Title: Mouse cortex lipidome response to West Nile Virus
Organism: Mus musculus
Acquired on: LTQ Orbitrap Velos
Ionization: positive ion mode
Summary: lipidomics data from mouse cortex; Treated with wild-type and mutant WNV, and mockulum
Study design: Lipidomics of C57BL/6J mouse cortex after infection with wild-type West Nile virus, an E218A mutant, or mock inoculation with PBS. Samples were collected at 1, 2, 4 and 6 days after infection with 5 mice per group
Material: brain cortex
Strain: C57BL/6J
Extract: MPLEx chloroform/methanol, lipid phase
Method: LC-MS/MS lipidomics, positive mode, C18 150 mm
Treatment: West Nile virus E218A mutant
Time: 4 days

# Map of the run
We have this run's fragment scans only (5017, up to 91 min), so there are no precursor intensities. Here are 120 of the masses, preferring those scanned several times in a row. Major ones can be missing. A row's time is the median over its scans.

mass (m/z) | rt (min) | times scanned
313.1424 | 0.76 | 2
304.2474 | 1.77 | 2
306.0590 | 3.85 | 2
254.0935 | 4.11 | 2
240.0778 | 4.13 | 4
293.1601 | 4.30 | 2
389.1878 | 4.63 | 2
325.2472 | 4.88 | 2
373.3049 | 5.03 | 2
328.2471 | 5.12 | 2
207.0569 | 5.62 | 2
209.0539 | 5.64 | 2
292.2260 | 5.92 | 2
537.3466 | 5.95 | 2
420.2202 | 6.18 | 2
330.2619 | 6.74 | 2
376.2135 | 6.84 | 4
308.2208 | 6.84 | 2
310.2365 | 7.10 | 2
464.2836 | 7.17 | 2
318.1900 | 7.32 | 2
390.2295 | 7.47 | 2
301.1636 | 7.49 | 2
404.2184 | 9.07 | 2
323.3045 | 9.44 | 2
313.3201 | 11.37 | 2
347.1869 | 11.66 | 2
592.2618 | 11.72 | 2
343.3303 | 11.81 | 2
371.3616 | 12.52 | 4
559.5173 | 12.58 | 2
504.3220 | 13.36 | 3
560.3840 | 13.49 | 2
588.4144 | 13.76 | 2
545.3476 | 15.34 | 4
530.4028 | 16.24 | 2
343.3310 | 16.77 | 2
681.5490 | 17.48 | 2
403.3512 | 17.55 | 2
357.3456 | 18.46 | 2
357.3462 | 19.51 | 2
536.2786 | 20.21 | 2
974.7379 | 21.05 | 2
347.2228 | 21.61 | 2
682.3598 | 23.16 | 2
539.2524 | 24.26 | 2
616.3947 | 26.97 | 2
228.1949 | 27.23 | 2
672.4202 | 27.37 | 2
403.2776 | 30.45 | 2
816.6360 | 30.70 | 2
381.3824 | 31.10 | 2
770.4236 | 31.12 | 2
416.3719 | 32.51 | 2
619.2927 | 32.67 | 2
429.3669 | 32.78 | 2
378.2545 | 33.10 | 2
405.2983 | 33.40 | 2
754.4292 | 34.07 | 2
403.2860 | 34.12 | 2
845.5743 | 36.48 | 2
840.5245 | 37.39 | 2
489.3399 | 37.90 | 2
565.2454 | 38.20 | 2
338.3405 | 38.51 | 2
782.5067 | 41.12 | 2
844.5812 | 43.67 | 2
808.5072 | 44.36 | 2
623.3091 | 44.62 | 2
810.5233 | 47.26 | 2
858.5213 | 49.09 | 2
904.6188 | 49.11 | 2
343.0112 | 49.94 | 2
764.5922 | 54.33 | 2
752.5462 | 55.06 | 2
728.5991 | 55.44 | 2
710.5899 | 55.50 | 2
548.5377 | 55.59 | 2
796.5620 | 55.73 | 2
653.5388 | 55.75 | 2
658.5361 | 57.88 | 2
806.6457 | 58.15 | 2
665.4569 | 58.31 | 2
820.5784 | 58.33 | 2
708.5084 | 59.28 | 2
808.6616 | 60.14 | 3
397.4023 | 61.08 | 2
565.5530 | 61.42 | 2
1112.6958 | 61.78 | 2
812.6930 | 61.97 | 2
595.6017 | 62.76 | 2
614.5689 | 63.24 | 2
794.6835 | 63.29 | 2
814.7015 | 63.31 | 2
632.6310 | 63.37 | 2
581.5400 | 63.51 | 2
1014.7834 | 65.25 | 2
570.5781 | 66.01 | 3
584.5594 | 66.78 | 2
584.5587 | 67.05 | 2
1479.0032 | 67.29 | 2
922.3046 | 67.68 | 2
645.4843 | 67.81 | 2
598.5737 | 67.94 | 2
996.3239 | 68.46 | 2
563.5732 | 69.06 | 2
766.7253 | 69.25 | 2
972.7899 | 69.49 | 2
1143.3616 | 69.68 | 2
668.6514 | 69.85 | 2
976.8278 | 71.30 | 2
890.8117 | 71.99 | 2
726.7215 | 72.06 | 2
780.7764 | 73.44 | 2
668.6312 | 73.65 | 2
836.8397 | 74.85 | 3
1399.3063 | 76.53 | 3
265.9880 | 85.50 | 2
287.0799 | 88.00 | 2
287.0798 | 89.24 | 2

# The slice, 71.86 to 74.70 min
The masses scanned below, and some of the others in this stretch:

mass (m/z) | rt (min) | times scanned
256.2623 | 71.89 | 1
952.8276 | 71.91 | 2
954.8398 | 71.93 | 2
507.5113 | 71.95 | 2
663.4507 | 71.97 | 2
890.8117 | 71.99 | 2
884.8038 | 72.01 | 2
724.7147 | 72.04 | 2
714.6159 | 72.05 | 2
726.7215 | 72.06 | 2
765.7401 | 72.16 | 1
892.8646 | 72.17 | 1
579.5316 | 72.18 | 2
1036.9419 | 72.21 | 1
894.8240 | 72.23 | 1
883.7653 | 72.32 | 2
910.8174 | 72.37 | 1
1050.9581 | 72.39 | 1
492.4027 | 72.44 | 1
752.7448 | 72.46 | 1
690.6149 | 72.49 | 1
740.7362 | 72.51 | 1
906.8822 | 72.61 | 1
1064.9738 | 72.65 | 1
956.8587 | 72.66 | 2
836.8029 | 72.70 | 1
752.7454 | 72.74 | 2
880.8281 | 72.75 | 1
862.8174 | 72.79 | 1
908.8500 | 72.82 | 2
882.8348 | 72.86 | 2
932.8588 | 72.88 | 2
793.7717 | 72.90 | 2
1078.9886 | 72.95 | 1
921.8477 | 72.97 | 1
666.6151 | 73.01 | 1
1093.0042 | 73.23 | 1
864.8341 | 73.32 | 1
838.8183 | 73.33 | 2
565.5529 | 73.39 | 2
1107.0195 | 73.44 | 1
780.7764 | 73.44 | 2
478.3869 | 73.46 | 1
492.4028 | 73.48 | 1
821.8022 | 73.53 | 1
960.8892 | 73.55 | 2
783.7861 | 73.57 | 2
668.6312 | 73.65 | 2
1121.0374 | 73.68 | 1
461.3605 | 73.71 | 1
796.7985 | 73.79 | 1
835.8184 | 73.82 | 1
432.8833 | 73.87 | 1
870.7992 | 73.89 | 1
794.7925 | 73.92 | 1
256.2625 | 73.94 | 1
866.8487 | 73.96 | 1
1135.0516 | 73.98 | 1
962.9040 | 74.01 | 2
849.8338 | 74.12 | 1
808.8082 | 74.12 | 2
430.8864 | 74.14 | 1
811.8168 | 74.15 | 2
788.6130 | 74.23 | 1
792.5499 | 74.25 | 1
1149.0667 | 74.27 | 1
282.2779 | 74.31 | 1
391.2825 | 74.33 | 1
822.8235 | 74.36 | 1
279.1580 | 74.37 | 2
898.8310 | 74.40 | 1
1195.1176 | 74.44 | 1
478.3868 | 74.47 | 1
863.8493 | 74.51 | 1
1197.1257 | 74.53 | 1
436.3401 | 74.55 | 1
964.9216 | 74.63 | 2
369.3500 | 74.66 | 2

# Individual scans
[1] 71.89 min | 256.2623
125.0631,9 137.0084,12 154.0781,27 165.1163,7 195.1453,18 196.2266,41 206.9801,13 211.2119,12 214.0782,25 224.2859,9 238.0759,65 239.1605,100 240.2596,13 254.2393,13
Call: Tentative composition C16H34NO+.

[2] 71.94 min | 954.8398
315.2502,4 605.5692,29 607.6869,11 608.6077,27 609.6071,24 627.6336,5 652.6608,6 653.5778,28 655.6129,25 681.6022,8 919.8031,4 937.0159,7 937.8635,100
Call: Tentative composition C61H110NO6+. What was isolated is the M+2 isotope of that ion.

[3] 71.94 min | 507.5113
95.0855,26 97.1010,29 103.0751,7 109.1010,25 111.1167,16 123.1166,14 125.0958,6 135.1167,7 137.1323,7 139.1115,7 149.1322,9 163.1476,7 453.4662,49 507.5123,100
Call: Tentative composition C34H67O2+. Estimated probability 0.52.
Peak formulas, by exact mass:
  m/z 95.0855 C7H11+
  m/z 97.1010 C7H13+
  m/z 103.0751 C5H11O2+
  m/z 109.1010 C8H13+
  m/z 111.1167 C8H15+
  m/z 123.1166 C9H15+
  m/z 125.0958 C8H13O+
  m/z 135.1167 C10H15+
  m/z 137.1323 C10H17+
  m/z 139.1115 C9H15O+
  m/z 149.1322 C11H17+
  m/z 163.1476 C12H19+
  m/z 453.4662 C30H61O2+ (loss of C4H6)
  m/z 507.5123 C34H67O2+ (precursor)

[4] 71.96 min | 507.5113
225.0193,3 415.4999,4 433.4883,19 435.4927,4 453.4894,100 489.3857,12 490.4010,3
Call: Tentative composition C34H67O2+. This scan alone may not settle the call. Much of the strong signal is not assigned to this ion.

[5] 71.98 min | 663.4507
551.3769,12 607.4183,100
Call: Composition C42H64O4P+; not identified further. This scan alone may not settle the call. Much of the strong signal is not assigned to this ion.

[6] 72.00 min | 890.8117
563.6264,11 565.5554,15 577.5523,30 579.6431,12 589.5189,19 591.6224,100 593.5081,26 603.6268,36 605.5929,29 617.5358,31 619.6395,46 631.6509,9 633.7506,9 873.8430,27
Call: Tentative composition C56H108NO6+.

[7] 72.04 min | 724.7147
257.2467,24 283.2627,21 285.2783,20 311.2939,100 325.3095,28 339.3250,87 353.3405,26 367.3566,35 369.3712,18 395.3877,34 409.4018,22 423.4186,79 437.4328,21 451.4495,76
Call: Tentatively 2-hexadecanoyloxytetradecyl hexadecanoate, CCCCCCCCCCCCCCCC(=O)OCC(CCCCCCCCCCCC)OC(=O)CCCCCCCCCCCCCCC or a related isomer (C46H90O4, [M+NH4]+). Estimated probability 0.51.
Peak formulas, by exact mass:
  m/z 257.2467 C16H33O2+
  m/z 283.2627 C18H35O2+
  m/z 285.2783 C18H37O2+
  m/z 311.2939 C20H39O2+
  m/z 325.3095 C21H41O2+
  m/z 339.3250 C22H43O2+
  m/z 353.3405 C23H45O2+
  m/z 367.3566 C24H47O2+
  m/z 369.3712 C24H49O2+
  m/z 395.3877 C26H51O2+
  m/z 409.4018 C27H53O2+
  m/z 423.4186 C28H55O2+
  m/z 437.4328 C29H57O2+
  m/z 451.4495 C30H59O2+

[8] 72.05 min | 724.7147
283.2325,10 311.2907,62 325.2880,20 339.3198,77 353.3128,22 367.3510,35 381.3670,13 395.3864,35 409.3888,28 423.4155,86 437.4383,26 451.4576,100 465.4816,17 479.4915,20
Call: Tentative composition C46H94NO4+.

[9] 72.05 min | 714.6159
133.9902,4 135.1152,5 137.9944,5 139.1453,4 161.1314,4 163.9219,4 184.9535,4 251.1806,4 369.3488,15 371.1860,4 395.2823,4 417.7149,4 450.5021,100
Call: Tentative composition C49H80NO2+. This scan alone may not settle the call. Estimated probability 0.70.
Peak formulas, by exact mass:
  m/z 450.5021 C31H64N+

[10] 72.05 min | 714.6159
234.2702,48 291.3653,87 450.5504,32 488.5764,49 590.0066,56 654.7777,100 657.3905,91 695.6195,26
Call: Tentative composition C49H80NO2+. This scan alone may not settle the call.

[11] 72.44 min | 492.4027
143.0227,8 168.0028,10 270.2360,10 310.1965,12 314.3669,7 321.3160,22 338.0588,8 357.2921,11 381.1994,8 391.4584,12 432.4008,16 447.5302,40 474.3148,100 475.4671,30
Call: Tentative composition C30H54NO4+. This scan alone may not settle the call.

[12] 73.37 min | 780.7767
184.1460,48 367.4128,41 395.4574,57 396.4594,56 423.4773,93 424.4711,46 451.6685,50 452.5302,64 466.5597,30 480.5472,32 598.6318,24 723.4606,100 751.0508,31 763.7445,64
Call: Tentative composition C50H102NO4+. This scan alone may not settle the call.

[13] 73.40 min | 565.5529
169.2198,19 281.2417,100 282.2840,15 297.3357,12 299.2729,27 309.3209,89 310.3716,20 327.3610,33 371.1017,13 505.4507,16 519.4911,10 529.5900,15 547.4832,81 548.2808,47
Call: Tentative composition C37H73O3+. This scan alone may not settle the call.

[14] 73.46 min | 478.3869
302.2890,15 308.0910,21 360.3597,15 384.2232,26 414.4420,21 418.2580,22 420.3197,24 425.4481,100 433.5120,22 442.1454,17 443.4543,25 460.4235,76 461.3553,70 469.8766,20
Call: Tentative composition C29H52NO4+.

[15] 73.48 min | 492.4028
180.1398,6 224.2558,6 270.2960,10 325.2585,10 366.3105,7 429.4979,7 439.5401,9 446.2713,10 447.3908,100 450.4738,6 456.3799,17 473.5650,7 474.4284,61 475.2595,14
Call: Tentative composition C30H54NO4+. Much of the strong signal is not assigned to this ion.

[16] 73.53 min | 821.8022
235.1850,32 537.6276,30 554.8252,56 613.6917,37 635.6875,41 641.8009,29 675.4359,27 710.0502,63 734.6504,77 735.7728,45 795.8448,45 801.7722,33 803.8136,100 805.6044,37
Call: Tentative composition C52H105N2O4+. Another ion of the same compound would help confirm this.

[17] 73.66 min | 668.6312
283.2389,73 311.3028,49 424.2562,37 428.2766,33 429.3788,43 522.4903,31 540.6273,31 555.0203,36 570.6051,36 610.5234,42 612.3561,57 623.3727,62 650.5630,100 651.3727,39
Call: Tentative composition C45H82NO2+. This scan alone may not settle the call.

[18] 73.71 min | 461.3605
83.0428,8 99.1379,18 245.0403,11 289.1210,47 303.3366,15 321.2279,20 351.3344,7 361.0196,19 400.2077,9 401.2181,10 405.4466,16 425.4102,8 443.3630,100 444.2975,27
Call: Composition C29H49O4+; not identified further. This scan alone may not settle the call. Much of the strong signal is not assigned to this ion.

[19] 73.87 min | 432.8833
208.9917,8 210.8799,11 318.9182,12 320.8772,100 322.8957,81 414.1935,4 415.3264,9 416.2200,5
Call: Likely inorganic or metal-containing ion. This scan alone may not settle the call. Estimated probability 0.78.

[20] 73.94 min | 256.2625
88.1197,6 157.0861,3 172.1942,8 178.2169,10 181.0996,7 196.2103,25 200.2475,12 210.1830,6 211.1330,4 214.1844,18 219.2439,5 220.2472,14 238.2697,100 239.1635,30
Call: Tentative composition C16H34NO+. This scan alone may not settle the call. Much of the strong signal is not assigned to this ion.

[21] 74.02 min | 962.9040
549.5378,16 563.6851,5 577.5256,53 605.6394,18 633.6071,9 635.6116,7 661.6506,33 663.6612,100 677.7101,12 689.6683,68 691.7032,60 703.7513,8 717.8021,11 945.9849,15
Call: Tentative composition C61H120NO6+. Estimated probability 0.81. Likely class: Glycerolipids.
Peak formulas, by exact mass:
  m/z 661.6506 C44H85O3+
  m/z 663.6612 C44H87O3+

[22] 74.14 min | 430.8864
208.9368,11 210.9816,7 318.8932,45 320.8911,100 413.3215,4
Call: Likely inorganic or metal-containing ion. This scan alone may not settle the call. Estimated probability 0.78.

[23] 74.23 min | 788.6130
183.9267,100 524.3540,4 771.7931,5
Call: Tentative composition C44H87NO8P+. This scan alone may not settle the call.

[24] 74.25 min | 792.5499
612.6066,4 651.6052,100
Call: Tentative composition C45H79NO8P+. Much of the strong signal is not assigned to this ion.

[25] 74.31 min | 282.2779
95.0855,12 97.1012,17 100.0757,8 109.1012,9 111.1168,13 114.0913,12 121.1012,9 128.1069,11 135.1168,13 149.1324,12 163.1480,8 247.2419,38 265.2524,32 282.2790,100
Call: Tentatively the lipid FA 18:1 amide (C18H35NO, [M+H]+). Estimated probability 0.51.
Peak formulas, by exact mass:
  m/z 95.0855 C7H11+
  m/z 97.1012 C7H13+
  m/z 100.0757 C5H10NO+
  m/z 109.1012 C8H13+
  m/z 111.1168 C8H15+
  m/z 114.0913 C6H12NO+
  m/z 121.1012 C9H13+
  m/z 128.1069 C7H14NO+
  m/z 135.1168 C10H15+
  m/z 149.1324 C11H17+
  m/z 247.2419 C18H31+ (loss of H2O + NH3)
  m/z 265.2524 C18H33O+ (loss of NH3)
  m/z 282.2790 C18H36NO+ (precursor)

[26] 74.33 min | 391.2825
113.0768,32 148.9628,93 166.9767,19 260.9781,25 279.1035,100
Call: Tentative composition C24H39O4+. This scan alone may not settle the call. Much of the strong signal is not assigned to this ion.

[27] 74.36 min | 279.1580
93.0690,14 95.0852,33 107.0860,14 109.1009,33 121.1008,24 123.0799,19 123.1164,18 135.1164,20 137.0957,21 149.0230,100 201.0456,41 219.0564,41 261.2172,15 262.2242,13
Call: Ion C16H23O4+, likely [M+H]+ of C16H22O4; structure open. Estimated probability 0.96. Likely class: Benzene and substituted derivatives.
Peak formulas, by exact mass:
  m/z 93.0690 C7H9+
  m/z 95.0852 C7H11+
  m/z 107.0860 C8H11+
  m/z 109.1009 C8H13+
  m/z 121.1008 C9H13+
  m/z 123.0799 C8H11O+
  m/z 123.1164 C9H15+
  m/z 135.1164 C10H15+
  m/z 137.0957 C9H13O+
  m/z 149.0230 C8H5O3+

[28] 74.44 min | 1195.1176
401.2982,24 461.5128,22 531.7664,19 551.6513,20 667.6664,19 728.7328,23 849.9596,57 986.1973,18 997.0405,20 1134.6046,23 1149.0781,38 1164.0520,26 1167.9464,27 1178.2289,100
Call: Losses from the precursor: C2H6O to 1149.0781. No confident formula. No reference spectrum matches.

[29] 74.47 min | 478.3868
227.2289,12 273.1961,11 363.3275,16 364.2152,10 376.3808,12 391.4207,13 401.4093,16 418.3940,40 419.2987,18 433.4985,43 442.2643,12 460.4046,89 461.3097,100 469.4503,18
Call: Tentative composition C29H52NO4+. This scan alone may not settle the call. Much of the strong signal is not assigned to this ion.

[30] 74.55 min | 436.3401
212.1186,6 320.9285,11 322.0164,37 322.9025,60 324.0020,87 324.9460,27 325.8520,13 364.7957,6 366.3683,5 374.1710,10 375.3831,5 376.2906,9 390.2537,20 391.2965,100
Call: Tentative composition C26H46NO4+. This scan alone may not settle the call. Much of the strong signal is not assigned to this ion.

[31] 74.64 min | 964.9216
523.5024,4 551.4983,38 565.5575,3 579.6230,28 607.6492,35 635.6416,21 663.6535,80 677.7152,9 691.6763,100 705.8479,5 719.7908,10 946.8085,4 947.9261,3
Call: Tentative composition C61H122NO6+.

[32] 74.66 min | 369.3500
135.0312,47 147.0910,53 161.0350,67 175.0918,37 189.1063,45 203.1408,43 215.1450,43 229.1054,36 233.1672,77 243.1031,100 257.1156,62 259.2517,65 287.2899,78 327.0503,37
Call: Composition C27H45+; not identified further. This scan alone may not settle the call. Much of the strong signal is not assigned to this ion.

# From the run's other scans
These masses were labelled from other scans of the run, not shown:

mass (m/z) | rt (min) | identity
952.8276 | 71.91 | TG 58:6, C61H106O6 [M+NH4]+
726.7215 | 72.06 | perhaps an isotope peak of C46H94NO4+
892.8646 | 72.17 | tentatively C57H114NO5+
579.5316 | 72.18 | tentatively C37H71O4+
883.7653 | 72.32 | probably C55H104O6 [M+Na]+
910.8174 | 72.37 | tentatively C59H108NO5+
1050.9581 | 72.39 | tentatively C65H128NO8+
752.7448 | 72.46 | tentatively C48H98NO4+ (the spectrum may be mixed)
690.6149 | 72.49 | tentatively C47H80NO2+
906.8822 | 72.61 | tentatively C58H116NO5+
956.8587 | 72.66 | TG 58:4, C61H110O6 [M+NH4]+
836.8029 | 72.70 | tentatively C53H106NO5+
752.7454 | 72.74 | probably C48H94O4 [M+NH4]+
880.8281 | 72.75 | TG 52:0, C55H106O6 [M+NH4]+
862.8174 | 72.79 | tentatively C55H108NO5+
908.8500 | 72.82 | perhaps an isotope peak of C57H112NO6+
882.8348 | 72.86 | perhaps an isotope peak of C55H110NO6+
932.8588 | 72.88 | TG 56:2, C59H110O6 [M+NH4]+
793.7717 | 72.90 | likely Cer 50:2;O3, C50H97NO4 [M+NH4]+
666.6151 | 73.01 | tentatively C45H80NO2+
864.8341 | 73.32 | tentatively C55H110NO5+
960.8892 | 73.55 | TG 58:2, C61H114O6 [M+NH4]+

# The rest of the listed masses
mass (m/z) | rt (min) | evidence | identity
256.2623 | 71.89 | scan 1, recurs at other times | tentatively C16H34NO+ (perhaps background, or a peak's tail)
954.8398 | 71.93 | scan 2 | perhaps an isotope peak of C61H110NO6+
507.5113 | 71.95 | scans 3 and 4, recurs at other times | tentatively C34H67O2+ (perhaps background, or a peak's tail)
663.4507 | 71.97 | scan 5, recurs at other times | probably C42H64O4P+ (the spectrum may be mixed) (perhaps background, or a peak's tail)
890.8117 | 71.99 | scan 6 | tentatively C56H108NO6+
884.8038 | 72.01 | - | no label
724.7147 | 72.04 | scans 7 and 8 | tentatively 2-hexadecanoyloxytetradecyl hexadecanoate or an isomer, C46H90O4 [M+NH4]+
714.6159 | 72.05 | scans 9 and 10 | tentatively C49H80NO2+
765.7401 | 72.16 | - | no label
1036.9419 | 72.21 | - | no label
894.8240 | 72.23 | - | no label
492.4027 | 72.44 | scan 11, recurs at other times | tentatively C30H54NO4+ (perhaps background, or a peak's tail)
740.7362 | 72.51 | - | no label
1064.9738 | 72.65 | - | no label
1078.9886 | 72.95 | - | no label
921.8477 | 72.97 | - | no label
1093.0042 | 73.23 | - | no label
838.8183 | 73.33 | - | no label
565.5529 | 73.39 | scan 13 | tentatively C37H73O3+
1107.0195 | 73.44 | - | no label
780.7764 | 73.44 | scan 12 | tentatively C50H102NO4+
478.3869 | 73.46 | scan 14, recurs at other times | tentatively C29H52NO4+ (perhaps background, or a peak's tail)
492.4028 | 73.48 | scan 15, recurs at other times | tentatively C30H54NO4+ (the spectrum may be mixed) (perhaps background, or a peak's tail)
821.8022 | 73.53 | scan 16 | tentatively C52H105N2O4+
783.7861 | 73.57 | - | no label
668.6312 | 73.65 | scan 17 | tentatively C45H82NO2+
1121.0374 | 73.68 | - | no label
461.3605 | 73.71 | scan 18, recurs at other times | probably C29H49O4+ (the spectrum may be mixed) (perhaps background, or a peak's tail)
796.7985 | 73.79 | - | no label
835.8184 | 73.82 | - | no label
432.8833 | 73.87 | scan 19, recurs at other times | probably an inorganic or metal-containing ion (perhaps background, or a peak's tail)
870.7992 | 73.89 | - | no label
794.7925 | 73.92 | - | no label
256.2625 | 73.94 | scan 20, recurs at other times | tentatively C16H34NO+ (the spectrum may be mixed) (perhaps background, or a peak's tail)
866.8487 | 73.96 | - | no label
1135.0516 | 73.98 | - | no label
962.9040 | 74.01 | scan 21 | tentatively C61H120NO6+
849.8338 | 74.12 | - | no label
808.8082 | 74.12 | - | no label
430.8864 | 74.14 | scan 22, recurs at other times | probably an inorganic or metal-containing ion (perhaps background, or a peak's tail)
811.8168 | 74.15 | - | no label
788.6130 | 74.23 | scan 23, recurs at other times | tentatively C44H87NO8P+ (perhaps background, or a peak's tail)
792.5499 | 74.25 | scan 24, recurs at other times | tentatively C45H79NO8P+ (the spectrum may be mixed) (perhaps background, or a peak's tail)
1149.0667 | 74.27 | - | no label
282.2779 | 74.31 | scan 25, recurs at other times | tentatively FA 18:1 amide, C18H35NO [M+H]+, usually a lab contaminant (perhaps background, or a peak's tail)
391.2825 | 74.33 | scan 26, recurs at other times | tentatively C24H39O4+ (the spectrum may be mixed) (perhaps background, or a peak's tail)
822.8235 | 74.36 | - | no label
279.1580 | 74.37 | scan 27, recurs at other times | probably C16H22O4 [M+H]+ (perhaps background, or a peak's tail)
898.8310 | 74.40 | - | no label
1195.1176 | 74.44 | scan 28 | no label
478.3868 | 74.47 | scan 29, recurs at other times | tentatively C29H52NO4+ (the spectrum may be mixed) (perhaps background, or a peak's tail)
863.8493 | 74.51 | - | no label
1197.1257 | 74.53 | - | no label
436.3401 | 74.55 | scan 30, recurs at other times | tentatively C26H46NO4+ (the spectrum may be mixed) (perhaps background, or a peak's tail)
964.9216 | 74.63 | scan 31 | tentatively C61H122NO6+
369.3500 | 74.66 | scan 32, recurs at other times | probably C27H45+ (the spectrum may be mixed) (perhaps background, or a peak's tail)